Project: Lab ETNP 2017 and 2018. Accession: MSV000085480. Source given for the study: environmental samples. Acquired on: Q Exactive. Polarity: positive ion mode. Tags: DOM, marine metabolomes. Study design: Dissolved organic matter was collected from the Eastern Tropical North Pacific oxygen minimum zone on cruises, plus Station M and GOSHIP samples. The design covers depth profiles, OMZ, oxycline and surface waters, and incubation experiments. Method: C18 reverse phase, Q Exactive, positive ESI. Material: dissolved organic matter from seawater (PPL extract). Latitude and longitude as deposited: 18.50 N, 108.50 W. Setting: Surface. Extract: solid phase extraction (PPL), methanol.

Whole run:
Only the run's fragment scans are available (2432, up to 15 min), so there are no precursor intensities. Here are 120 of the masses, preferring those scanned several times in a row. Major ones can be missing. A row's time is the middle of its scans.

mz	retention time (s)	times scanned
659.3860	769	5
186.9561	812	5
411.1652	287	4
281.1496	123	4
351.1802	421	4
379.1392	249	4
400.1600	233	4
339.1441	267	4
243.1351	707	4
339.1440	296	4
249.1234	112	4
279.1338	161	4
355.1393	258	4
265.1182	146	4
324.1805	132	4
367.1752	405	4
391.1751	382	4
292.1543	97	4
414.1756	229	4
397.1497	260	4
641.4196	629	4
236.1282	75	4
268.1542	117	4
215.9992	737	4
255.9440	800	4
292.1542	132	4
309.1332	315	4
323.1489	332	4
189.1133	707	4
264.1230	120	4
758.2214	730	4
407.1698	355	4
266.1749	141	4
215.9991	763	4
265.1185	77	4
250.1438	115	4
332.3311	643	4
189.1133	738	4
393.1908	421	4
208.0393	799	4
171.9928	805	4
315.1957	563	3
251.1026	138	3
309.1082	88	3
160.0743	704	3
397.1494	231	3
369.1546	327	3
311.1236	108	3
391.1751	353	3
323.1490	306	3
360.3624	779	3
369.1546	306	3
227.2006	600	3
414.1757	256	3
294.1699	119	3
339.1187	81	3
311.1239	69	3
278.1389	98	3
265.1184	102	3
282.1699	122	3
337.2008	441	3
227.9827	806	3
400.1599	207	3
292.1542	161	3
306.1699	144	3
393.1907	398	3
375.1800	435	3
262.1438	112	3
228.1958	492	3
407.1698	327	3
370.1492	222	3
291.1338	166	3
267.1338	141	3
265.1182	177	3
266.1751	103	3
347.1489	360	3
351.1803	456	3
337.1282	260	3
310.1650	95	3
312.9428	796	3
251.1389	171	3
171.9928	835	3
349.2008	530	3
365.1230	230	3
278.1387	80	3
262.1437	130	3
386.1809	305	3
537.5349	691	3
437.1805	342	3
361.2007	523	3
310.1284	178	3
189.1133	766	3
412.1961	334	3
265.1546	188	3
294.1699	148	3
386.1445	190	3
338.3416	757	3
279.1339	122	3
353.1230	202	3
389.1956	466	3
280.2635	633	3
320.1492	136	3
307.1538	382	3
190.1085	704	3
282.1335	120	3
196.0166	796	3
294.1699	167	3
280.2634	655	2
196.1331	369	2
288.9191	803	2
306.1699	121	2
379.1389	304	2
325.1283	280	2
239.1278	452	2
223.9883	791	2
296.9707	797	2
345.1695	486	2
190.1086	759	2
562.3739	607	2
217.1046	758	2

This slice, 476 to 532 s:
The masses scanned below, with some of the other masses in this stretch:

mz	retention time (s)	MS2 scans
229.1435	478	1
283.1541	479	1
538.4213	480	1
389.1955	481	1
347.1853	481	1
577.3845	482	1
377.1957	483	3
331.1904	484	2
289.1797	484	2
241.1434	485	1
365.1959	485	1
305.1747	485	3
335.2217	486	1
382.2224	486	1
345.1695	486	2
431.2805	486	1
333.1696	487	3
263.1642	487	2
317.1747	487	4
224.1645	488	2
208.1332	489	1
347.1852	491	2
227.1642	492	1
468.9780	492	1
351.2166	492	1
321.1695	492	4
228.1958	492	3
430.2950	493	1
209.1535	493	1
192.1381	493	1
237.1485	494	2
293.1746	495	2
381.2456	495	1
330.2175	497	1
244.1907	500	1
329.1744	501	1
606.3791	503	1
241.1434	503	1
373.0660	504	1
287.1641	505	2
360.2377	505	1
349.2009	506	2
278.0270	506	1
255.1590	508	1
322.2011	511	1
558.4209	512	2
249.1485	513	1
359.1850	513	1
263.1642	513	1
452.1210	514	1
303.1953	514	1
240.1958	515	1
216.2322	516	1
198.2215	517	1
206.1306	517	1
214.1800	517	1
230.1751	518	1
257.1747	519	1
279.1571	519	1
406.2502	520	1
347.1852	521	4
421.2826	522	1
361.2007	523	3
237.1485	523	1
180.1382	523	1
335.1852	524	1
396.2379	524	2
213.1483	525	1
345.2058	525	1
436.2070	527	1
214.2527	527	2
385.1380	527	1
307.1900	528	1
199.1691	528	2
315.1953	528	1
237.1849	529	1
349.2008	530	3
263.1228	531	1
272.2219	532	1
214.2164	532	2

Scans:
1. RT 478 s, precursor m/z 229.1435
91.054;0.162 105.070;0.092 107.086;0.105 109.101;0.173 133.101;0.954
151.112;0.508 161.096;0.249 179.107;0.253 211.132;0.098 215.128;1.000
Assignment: Ion C12H21O4+, likely [M+H]+ of C12H20O4; structure open.
Peak formulas, by exact mass: 91.054 = C7H7+; 105.070 = C8H9+; 107.086 = C8H11+; 109.101 = C8H13+; 151.112 = C10H15O+ loss of C2H6O3; 161.096 = C11H13O+; 179.107 = C11H15O2+; 211.132 = C12H19O3+ loss of H2O; 215.128 = C11H19O4+ loss of CH2

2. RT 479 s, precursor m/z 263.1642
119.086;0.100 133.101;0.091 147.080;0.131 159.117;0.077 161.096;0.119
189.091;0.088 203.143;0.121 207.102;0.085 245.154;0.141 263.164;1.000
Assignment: Ion formula C16H23O3+; adduct and structure open.
Peak formulas, by exact mass: 119.086 = C9H11+; 147.080 = C10H11O+; 159.117 = C12H15+; 161.096 = C11H13O+; 189.091 = C12H13O2+ loss of C4H10O; 203.143 = C14H19O+ loss of C2H4O2; 207.102 = C12H15O3+ loss of C4H8; 245.154 = C16H21O2+ loss of H2O; 263.164 = C16H23O3+ precursor

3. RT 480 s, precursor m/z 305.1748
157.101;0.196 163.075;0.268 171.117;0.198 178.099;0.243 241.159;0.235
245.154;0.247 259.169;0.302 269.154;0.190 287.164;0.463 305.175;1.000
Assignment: Ion formula C18H25O4+; adduct and structure open.
Peak formulas, by exact mass: 157.101 = C12H13+; 163.075 = C10H11O2+; 171.117 = C13H15+; 178.099 = C11H14O2+•; 241.159 = C17H21O+ loss of CH2O2 + H2O; 245.154 = C16H21O2+ loss of C2H4O2; 259.169 = C17H23O2+ loss of CH2O2; 269.154 = C18H21O2+ loss of 2 H2O; 287.164 = C18H23O3+ loss of H2O; 305.175 = C18H25O4+ precursor

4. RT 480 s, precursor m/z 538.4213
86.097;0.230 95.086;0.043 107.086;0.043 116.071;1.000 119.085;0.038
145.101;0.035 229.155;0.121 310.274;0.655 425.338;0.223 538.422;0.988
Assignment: Ion C30H56N3O5+, likely [M+H]+ of C30H55N3O5; structure open. Class: Carboxylic acids and derivatives.
Peak formulas, by exact mass: 86.097 = C5H12N+; 95.086 = C7H11+; 107.086 = C8H11+; 116.071 = C5H10NO2+; 229.155 = C11H21N2O3+; 310.274 = C19H36NO2+; 425.338 = C24H45N2O4+; 538.422 = C30H56N3O5+ precursor

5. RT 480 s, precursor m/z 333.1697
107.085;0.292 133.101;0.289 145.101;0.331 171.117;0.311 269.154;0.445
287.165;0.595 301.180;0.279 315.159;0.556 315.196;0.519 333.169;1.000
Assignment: Ion formula C19H25O5+; adduct and structure open.
Peak formulas, by exact mass: 107.085 = C8H11+; 171.117 = C13H15+; 269.154 = C18H21O2+ loss of CH2O2 + H2O; 287.165 = C18H23O3+ loss of CH2O2; 315.159 = C19H23O4+ loss of H2O; 333.169 = C19H25O5+ precursor

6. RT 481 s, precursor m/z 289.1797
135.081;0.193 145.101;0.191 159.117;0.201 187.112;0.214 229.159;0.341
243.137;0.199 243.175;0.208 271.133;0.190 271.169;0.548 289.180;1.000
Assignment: Ion formula C18H25O3+; adduct and structure open.
Peak formulas, by exact mass: 135.081 = C9H11O+; 159.117 = C12H15+; 187.112 = C13H15O+; 229.159 = C16H21O+ loss of C2H4O2; 243.175 = C17H23O+ loss of CH2O2; 271.169 = C18H23O2+ loss of H2O; 289.180 = C18H25O3+ precursor

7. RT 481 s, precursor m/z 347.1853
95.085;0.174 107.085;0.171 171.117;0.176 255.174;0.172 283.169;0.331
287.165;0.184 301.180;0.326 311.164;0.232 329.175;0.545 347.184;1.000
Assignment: Ion formula C20H27O5+; adduct and structure open.
Peak formulas, by exact mass: 95.085 = C7H11+; 107.085 = C8H11+; 171.117 = C13H15+; 255.174 = C18H23O+ loss of C2H4O4; 283.169 = C19H23O2+ loss of CH2O2 + H2O; 287.165 = C18H23O3+ loss of C2H4O2; 301.180 = C19H25O3+ loss of CH2O2; 311.164 = C20H23O3+ loss of 2 H2O; 329.175 = C20H25O4+ loss of H2O; 347.184 = C20H27O5+ precursor

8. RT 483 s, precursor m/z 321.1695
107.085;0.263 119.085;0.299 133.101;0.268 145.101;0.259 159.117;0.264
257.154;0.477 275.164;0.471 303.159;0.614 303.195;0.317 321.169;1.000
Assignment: Ion C18H25O5+, likely [M+H]+ of C18H24O5; structure open.
Peak formulas, by exact mass: 107.085 = C8H11+; 119.085 = C9H11+; 159.117 = C12H15+; 257.154 = C17H21O2+ loss of CH2O2 + H2O; 275.164 = C17H23O3+ loss of CH2O2; 303.159 = C18H23O4+ loss of H2O; 321.169 = C18H25O5+ precursor

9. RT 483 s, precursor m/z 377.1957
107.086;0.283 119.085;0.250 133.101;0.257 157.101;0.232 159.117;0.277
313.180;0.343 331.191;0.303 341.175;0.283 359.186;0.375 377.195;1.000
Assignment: Ion C21H29O6+, likely [M+H]+ of C21H28O6; structure open. Class: Prenol lipids.
Peak formulas, by exact mass: 107.086 = C8H11+; 119.085 = C9H11+; 157.101 = C12H13+; 159.117 = C12H15+; 313.180 = C20H25O3+ loss of CH2O2 + H2O; 331.191 = C20H27O4+ loss of CH2O2; 341.175 = C21H25O4+ loss of 2 H2O; 359.186 = C21H27O5+ loss of H2O; 377.195 = C21H29O6+ precursor

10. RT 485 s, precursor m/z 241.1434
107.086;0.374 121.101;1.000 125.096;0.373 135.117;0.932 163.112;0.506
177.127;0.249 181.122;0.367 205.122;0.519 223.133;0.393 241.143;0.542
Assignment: Ion C13H21O4+, likely [M+H]+ of C13H20O4; structure open.
Peak formulas, by exact mass: 107.086 = C8H11+; 125.096 = C8H13O+; 135.117 = C10H15+; 163.112 = C11H15O+ loss of C2H6O3; 177.127 = C12H17O+ loss of CH2O2 + H2O; 181.122 = C11H17O2+ loss of C2H4O2; 205.122 = C13H17O2+ loss of 2 H2O; 223.133 = C13H19O3+ loss of H2O; 241.143 = C13H21O4+ precursor

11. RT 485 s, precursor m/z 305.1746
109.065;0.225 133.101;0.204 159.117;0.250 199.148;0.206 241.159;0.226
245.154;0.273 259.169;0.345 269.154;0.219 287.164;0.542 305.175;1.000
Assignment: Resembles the [M+H]+ spectrum of parthenolide (C=C1C(=O)OC2C1CCC(C)=CCCC1(C)OC21, m/z 249.1485); the precursor differs by +C3H4O. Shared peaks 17, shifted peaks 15. Ion C18H25O4+, neutral C18H24O4. Treat the relationship as a lead only.
Peak formulas, by exact mass: 109.065 = C7H9O+; 159.117 = C12H15+; 241.159 = C17H21O+ loss of CH2O2 + H2O; 245.154 = C16H21O2+ loss of C2H4O2; 259.169 = C17H23O2+ loss of CH2O2; 269.154 = C18H21O2+ loss of 2 H2O; 287.164 = C18H23O3+ loss of H2O; 305.175 = C18H25O4+ precursor

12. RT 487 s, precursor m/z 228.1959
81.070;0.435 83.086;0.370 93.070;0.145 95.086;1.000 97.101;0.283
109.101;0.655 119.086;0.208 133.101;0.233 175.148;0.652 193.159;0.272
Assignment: Ion formula C13H26NO2+; adduct and structure open. Class: Fatty Acyls.
Peak formulas, by exact mass: 81.070 = C6H9+; 83.086 = C6H11+; 93.070 = C7H9+; 95.086 = C7H11+; 97.101 = C7H13+; 109.101 = C8H13+; 119.086 = C9H11+; 175.148 = C13H19+ loss of 2 H2O + NH3; 193.159 = C13H21O+ loss of H2O + NH3

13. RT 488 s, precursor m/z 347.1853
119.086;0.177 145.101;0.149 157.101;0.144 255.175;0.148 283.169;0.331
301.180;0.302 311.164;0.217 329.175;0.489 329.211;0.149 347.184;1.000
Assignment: Ion formula C20H27O5+; adduct and structure open.
Peak formulas, by exact mass: 119.086 = C9H11+; 157.101 = C12H13+; 255.175 = C18H23O+ loss of C2H4O4; 283.169 = C19H23O2+ loss of CH2O2 + H2O; 301.180 = C19H25O3+ loss of CH2O2; 311.164 = C20H23O3+ loss of 2 H2O; 329.175 = C20H25O4+ loss of H2O; 347.184 = C20H27O5+ precursor

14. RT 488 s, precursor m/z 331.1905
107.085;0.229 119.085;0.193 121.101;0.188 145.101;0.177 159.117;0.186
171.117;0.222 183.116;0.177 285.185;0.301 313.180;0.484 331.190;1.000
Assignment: Ion formula C20H27O4+; adduct and structure open.
Peak formulas, by exact mass: 107.085 = C8H11+; 119.085 = C9H11+; 159.117 = C12H15+; 171.117 = C13H15+; 183.116 = C14H15+; 285.185 = C19H25O2+ loss of CH2O2; 313.180 = C20H25O3+ loss of H2O; 331.190 = C20H27O4+ precursor

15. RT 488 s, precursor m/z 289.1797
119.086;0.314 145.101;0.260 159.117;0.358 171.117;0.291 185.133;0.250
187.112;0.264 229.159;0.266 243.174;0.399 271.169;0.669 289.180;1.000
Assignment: Ion formula C18H25O3+; adduct and structure open.
Peak formulas, by exact mass: 119.086 = C9H11+; 159.117 = C12H15+; 171.117 = C13H15+; 185.133 = C14H17+; 187.112 = C13H15O+; 229.159 = C16H21O+ loss of C2H4O2; 243.174 = C17H23O+ loss of CH2O2; 271.169 = C18H23O2+ loss of H2O; 289.180 = C18H25O3+ precursor

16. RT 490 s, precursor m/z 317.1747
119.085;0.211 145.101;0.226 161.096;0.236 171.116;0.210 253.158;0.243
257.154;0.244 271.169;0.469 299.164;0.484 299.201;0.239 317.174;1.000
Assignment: Ion formula C19H25O4+; adduct and structure open.
Peak formulas, by exact mass: 119.085 = C9H11+; 161.096 = C11H13O+; 171.116 = C13H15+; 253.158 = C18H21O+ loss of CH2O2 + H2O; 257.154 = C17H21O2+ loss of C2H4O2; 271.169 = C18H23O2+ loss of CH2O2; 299.164 = C19H23O3+ loss of H2O; 317.174 = C19H25O4+ precursor

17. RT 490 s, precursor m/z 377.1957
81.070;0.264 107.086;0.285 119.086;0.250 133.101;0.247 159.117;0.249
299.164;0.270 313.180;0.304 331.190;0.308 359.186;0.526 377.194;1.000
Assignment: Ion formula C21H29O6+; adduct and structure open.
Peak formulas, by exact mass: 81.070 = C6H9+; 107.086 = C8H11+; 119.086 = C9H11+; 159.117 = C12H15+; 299.164 = C19H23O3+ loss of C2H6O3; 313.180 = C20H25O3+ loss of CH2O2 + H2O; 331.190 = C20H27O4+ loss of CH2O2; 359.186 = C21H27O5+ loss of H2O; 377.194 = C21H29O6+ precursor

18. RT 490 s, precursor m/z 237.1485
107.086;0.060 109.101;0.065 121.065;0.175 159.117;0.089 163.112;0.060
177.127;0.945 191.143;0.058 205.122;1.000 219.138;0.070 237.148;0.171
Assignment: Ion C14H21O3+, likely [M+H]+ of C14H20O3; structure open.
Peak formulas, by exact mass: 107.086 = C8H11+; 109.101 = C8H13+; 121.065 = C8H9O+; 159.117 = C12H15+ loss of C2H6O3; 163.112 = C11H15O+ loss of C3H6O2; 177.127 = C12H17O+ loss of C2H4O2; 191.143 = C13H19O+ loss of CH2O2; 205.122 = C13H17O2+ loss of CH4O; 219.138 = C14H19O2+ loss of H2O; 237.148 = C14H21O3+ precursor

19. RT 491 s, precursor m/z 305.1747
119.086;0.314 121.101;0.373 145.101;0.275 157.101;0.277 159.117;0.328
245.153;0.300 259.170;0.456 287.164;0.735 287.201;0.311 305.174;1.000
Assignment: Ion formula C18H25O4+; adduct and structure open.
Peak formulas, by exact mass: 119.086 = C9H11+; 157.101 = C12H13+; 159.117 = C12H15+; 245.153 = C16H21O2+ loss of C2H4O2; 259.170 = C17H23O2+ loss of CH2O2; 287.164 = C18H23O3+ loss of H2O; 305.174 = C18H25O4+ precursor

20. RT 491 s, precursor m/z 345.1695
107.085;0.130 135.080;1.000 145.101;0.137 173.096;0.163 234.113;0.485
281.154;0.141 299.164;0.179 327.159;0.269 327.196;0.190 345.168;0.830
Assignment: Ion formula C20H25O5+; adduct and structure open.
Peak formulas, by exact mass: 107.085 = C8H11+; 135.080 = C9H11O+; 173.096 = C12H13O+; 281.154 = C19H21O2+ loss of CH2O2 + H2O; 299.164 = C19H23O3+ loss of CH2O2; 327.159 = C20H23O4+ loss of H2O; 345.168 = C20H25O5+ precursor

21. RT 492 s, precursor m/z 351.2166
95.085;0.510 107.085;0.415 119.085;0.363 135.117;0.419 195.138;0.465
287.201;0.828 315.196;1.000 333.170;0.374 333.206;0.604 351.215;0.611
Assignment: Ion formula C20H31O5+; adduct and structure open.
Peak formulas, by exact mass: 95.085 = C7H11+; 107.085 = C8H11+; 119.085 = C9H11+; 135.117 = C10H15+; 195.138 = C12H19O2+; 287.201 = C19H27O2+ loss of CH2O2 + H2O; 315.196 = C20H27O3+ loss of 2 H2O; 333.206 = C20H29O4+ loss of H2O; 351.215 = C20H31O5+ precursor

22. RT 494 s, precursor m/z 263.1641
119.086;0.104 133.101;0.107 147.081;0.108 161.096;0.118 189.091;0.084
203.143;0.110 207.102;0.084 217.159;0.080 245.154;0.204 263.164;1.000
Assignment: Level 3: related to the [M+H-H2O]+ ion of artemisinin, CC1CCC2C(C)C(=O)OC3OC4(C)CCC1C32OO4, with +CH2 -O (-1.9793 Da). 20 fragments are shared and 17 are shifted. Ion formula C16H23O3+. The formula is firmer than the structure.
Peak formulas, by exact mass: 119.086 = C9H11+; 147.081 = C10H11O+; 161.096 = C11H13O+; 189.091 = C12H13O2+ loss of C4H10O; 203.143 = C14H19O+ loss of C2H4O2; 207.102 = C12H15O3+ loss of C4H8; 217.159 = C15H21O+ loss of CH2O2; 245.154 = C16H21O2+ loss of H2O; 263.164 = C16H23O3+ precursor

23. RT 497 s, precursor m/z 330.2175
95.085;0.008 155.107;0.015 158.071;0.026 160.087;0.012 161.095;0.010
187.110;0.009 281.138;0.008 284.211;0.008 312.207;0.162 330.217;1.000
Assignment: Ion formula C19H28N3O2+; adduct and structure open.
Peak formulas, by exact mass: 95.085 = C7H11+; 155.107 = C9H15O2+; 158.071 = C9H8N3+; 160.087 = C9H10N3+; 312.207 = C19H26N3O+ loss of H2O; 330.217 = C19H28N3O2+ precursor
Ranked candidates for C19H27N3O2 [M+H]+: 11-(quinazolin-4-ylamino)undecanoic acid, O=C(O)CCCCCCCCCCNc1ncnc2ccccc12, p=0.32; none of these, p=0.68

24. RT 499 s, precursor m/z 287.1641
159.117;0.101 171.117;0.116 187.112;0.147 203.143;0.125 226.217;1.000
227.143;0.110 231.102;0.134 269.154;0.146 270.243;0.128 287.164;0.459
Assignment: Ion formula C18H23O3+; adduct and structure open.

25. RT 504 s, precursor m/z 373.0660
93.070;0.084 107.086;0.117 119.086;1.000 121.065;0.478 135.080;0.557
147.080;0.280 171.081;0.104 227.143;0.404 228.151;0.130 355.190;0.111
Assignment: Fragments with one fitting formula: 135.080 C9H11O+, 121.065 C8H9O+, 119.086 C9H11+, 107.086 C8H11+, 93.070 C7H9+. Candidate ion formulas, none certain: C17H18BrN4O+, score 0.34; C17H13N2O8+, score 0.24.

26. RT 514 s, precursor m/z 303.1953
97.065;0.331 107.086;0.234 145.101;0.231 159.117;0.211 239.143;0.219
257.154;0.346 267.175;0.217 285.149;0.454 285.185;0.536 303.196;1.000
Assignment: Ion formula C19H27O3+; adduct and structure open.
Peak formulas, by exact mass: 97.065 = C6H9O+; 107.086 = C8H11+; 159.117 = C12H15+; 239.143 = C17H19O+; 257.154 = C17H21O2+ loss of C2H6O; 267.175 = C19H23O+ loss of 2 H2O; 285.185 = C19H25O2+ loss of H2O; 303.196 = C19H27O3+ precursor

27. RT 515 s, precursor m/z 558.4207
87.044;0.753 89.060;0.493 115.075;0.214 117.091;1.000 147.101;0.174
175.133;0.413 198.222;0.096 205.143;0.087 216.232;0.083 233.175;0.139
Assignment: Ion C27H60NO10+, likely [M+NH4]+ of C27H56O10; structure open.
Peak formulas, by exact mass: 87.044 = C4H7O2+; 89.060 = C4H9O2+; 115.075 = C6H11O2+; 117.091 = C6H13O2+; 147.101 = C7H15O3+; 175.133 = C9H19O3+; 198.222 = C13H28N+; 205.143 = C10H21O4+; 216.232 = C13H30NO+; 233.175 = C12H25O4+
Ranked candidates for C27H56O10 [M+NH4]+: PPG (9), CC(O)COC(C)COC(C)COC(C)COC(C)COC(C)COC(C)COC(C)COC(C)CO, p=0.16; none of these, p=0.84

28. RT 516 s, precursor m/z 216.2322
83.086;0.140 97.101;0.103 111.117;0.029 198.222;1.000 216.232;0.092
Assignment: Tentatively the lipid SPB 13:0;O (C13H29NO, [M+H]+).
Peak formulas, by exact mass: 83.086 = C6H11+; 97.101 = C7H13+; 198.222 = C13H28N+ loss of H2O; 216.232 = C13H30NO+ precursor

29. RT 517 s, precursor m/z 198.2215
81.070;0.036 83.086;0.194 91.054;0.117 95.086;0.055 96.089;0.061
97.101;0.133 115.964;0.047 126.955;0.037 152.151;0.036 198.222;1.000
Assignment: Tentative composition C13H28N+. This scan alone may not settle the call.
Peak formulas, by exact mass: 81.070 = C6H9+; 83.086 = C6H11+; 95.086 = C7H11+; 97.101 = C7H13+; 198.222 = C13H28N+ precursor

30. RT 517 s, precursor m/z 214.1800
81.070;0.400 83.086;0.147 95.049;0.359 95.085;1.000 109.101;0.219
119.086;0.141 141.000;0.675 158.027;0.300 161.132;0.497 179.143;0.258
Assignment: Ion formula C12H24NO2+; adduct and structure open.
Peak formulas, by exact mass: 81.070 = C6H9+; 83.086 = C6H11+; 95.049 = C6H7O+; 95.085 = C7H11+; 109.101 = C8H13+; 119.086 = C9H11+; 161.132 = C12H17+ loss of 2 H2O + NH3; 179.143 = C12H19O+ loss of H2O + NH3

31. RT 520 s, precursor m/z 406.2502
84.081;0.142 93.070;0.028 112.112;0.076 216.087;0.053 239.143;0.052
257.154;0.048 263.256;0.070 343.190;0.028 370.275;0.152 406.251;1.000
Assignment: Losses from the precursor: HCl to 370.275. Fragments with one fitting formula: 112.112 C7H14N+, 93.070 C7H9+, 84.081 C5H10N+.

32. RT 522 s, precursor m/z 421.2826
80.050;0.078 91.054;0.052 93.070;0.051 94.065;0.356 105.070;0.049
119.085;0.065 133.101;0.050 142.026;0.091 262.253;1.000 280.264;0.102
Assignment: Ion C20H42N2O5P+, likely [M+H]+ of C20H41N2O5P; structure open. Class: Organic phosphoric acids and derivatives.
Peak formulas, by exact mass: 80.050 = C5H6N+; 91.054 = C7H7+; 93.070 = C7H9+; 94.065 = C6H8N+; 105.070 = C8H9+; 119.085 = C9H11+; 142.026 = C2H9NO4P+; 262.253 = C18H32N+; 280.264 = C18H34NO+
Ranked candidates for C20H41N2O5P [M+H]+: CCCCCCCCCC=CCCC=CC(O)C(N)COP(=O)(O)OCCN (in silico), p=0.16; none of these, p=0.84

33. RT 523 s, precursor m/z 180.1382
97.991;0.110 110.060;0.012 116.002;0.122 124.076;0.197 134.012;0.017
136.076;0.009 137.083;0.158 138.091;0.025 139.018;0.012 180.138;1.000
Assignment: Ion formula C11H18NO+; adduct and structure open.
Peak formulas, by exact mass: 110.060 = C6H8NO+ loss of C5H10; 124.076 = C7H10NO+ loss of C4H8; 136.076 = C8H10NO+ loss of C3H8; 137.083 = C8H11NO+•; 138.091 = C8H12NO+ loss of C3H6; 180.138 = C11H18NO+ precursor

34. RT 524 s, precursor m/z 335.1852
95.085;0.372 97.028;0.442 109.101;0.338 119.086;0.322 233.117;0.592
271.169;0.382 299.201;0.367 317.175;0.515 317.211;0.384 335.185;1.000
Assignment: Ion formula C19H27O5+; adduct and structure open.
Peak formulas, by exact mass: 95.085 = C7H11+; 97.028 = C5H5O2+; 109.101 = C8H13+; 119.086 = C9H11+; 233.117 = C14H17O3+; 271.169 = C18H23O2+ loss of CH2O2 + H2O; 317.175 = C19H25O4+ loss of H2O; 335.185 = C19H27O5+ precursor

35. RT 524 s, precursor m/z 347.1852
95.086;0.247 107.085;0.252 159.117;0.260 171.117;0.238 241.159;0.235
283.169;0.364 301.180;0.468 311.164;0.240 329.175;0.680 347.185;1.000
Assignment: Ion formula C20H27O5+; adduct and structure open.
Peak formulas, by exact mass: 95.086 = C7H11+; 107.085 = C8H11+; 159.117 = C12H15+; 171.117 = C13H15+; 241.159 = C17H21O+; 283.169 = C19H23O2+ loss of CH2O2 + H2O; 301.180 = C19H25O3+ loss of CH2O2; 311.164 = C20H23O3+ loss of 2 H2O; 329.175 = C20H25O4+ loss of H2O; 347.185 = C20H27O5+ precursor

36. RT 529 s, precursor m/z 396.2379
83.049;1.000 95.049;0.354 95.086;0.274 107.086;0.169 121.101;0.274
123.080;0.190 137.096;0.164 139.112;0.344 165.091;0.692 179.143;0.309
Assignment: Ion formula C21H34NO6+; adduct and structure open.
Peak formulas, by exact mass: 83.049 = C5H7O+; 95.049 = C6H7O+; 95.086 = C7H11+; 107.086 = C8H11+; 123.080 = C8H11O+; 137.096 = C9H13O+; 139.112 = C9H15O+; 165.091 = C10H13O2+; 179.143 = C12H19O+

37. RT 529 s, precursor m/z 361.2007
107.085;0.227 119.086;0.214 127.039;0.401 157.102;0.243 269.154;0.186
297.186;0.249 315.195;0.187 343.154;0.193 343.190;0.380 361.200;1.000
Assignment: Ion formula C21H29O5+; adduct and structure open.
Peak formulas, by exact mass: 107.085 = C8H11+; 119.086 = C9H11+; 127.039 = C6H7O3+; 157.102 = C12H13+; 269.154 = C18H21O2+ loss of C3H8O3; 297.186 = C20H25O2+ loss of CH2O2 + H2O; 315.195 = C20H27O3+ loss of CH2O2; 343.190 = C21H27O4+ loss of H2O; 361.200 = C21H29O5+ precursor

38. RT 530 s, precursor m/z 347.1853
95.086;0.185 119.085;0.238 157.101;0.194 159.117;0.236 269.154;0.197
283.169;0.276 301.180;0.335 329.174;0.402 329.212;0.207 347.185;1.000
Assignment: Ion formula C20H27O5+; adduct and structure open.
Peak formulas, by exact mass: 95.086 = C7H11+; 119.085 = C9H11+; 157.101 = C12H13+; 159.117 = C12H15+; 269.154 = C18H21O2+ loss of C2H6O3; 283.169 = C19H23O2+ loss of CH2O2 + H2O; 301.180 = C19H25O3+ loss of CH2O2; 329.174 = C20H25O4+ loss of H2O; 347.185 = C20H27O5+ precursor

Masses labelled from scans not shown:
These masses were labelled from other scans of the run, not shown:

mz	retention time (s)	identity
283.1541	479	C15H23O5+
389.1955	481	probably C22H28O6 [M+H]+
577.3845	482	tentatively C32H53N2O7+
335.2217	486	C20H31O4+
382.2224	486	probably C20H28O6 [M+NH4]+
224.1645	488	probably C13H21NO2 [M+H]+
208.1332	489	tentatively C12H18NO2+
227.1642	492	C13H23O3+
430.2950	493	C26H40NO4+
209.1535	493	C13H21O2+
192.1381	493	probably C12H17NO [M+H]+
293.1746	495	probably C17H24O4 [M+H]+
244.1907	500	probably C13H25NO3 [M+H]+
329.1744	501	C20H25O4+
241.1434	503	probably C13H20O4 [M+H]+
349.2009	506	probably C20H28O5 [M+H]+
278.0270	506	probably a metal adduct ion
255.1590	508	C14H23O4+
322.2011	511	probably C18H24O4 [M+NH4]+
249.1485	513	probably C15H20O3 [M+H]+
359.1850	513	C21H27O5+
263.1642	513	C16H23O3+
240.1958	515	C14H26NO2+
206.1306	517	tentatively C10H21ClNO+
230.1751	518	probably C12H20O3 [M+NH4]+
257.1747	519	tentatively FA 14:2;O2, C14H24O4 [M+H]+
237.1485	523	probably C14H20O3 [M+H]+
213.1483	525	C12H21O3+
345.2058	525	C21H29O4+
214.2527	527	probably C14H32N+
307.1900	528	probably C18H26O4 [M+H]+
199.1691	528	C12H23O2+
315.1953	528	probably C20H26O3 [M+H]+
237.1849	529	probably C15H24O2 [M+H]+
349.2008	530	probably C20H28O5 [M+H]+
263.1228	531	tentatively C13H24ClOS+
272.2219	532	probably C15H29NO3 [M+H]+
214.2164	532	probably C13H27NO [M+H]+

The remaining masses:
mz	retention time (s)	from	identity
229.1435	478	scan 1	probably C12H20O4 [M+H]+
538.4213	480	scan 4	probably C30H55N3O5 [M+H]+
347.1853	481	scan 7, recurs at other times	C20H27O5+ (perhaps background, or a peak's tail)
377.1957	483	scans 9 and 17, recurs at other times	probably C21H28O6 [M+H]+ (perhaps background, or a peak's tail)
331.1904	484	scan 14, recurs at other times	C20H27O4+ (perhaps background, or a peak's tail)
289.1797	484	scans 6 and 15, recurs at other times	C18H25O3+ (perhaps background, or a peak's tail)
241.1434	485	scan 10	probably C13H20O4 [M+H]+
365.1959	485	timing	probably [M+H]+ of the molecule that gives 382.2224 (C20H28O6)
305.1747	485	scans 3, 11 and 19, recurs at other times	probably C18H24O4 [M+H]+ (perhaps background, or a peak's tail)
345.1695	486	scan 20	C20H25O5+
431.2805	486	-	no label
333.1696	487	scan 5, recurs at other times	C19H25O5+ (perhaps background, or a peak's tail)
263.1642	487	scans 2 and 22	C16H23O3+
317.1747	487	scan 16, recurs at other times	C19H25O4+ (perhaps background, or a peak's tail)
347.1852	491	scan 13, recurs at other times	C20H27O5+ (perhaps background, or a peak's tail)
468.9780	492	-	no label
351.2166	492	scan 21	C20H31O5+
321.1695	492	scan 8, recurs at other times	probably C18H24O5 [M+H]+ (perhaps background, or a peak's tail)
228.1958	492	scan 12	C13H26NO2+
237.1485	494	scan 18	probably C14H20O3 [M+H]+
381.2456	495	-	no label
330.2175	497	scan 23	C19H28N3O2+
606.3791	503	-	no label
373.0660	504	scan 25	no label
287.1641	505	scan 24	probably C18H23O3+
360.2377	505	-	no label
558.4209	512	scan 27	probably C27H56O10 [M+NH4]+
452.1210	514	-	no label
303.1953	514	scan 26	C19H27O3+
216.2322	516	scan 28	tentatively SPB 13:0;O, C13H29NO [M+H]+
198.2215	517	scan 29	tentatively C13H28N+
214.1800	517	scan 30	C12H24NO2+
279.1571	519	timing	probably [M+Na]+ of the molecule that gives 257.1747 (tentatively FA 14:2;O2)
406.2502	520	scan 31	no label
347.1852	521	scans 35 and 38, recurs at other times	C20H27O5+ (perhaps background, or a peak's tail)
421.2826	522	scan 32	probably C20H41N2O5P [M+H]+
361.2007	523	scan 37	C21H29O5+
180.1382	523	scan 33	C11H18NO+
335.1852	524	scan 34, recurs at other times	C19H27O5+ (perhaps background, or a peak's tail)
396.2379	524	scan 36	C21H34NO6+
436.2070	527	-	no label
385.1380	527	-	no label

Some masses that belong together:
- At 486 s, 2 masses probably come from one molecule, C20H28O6: 382.2224 [M+NH4]+ and 365.1959 [M+H]+.
- At 519 s, 2 masses probably come from one molecule, tentatively FA 14:2;O2 (C14H24O4): 257.1747 [M+H]+ and 279.1571 [M+Na]+.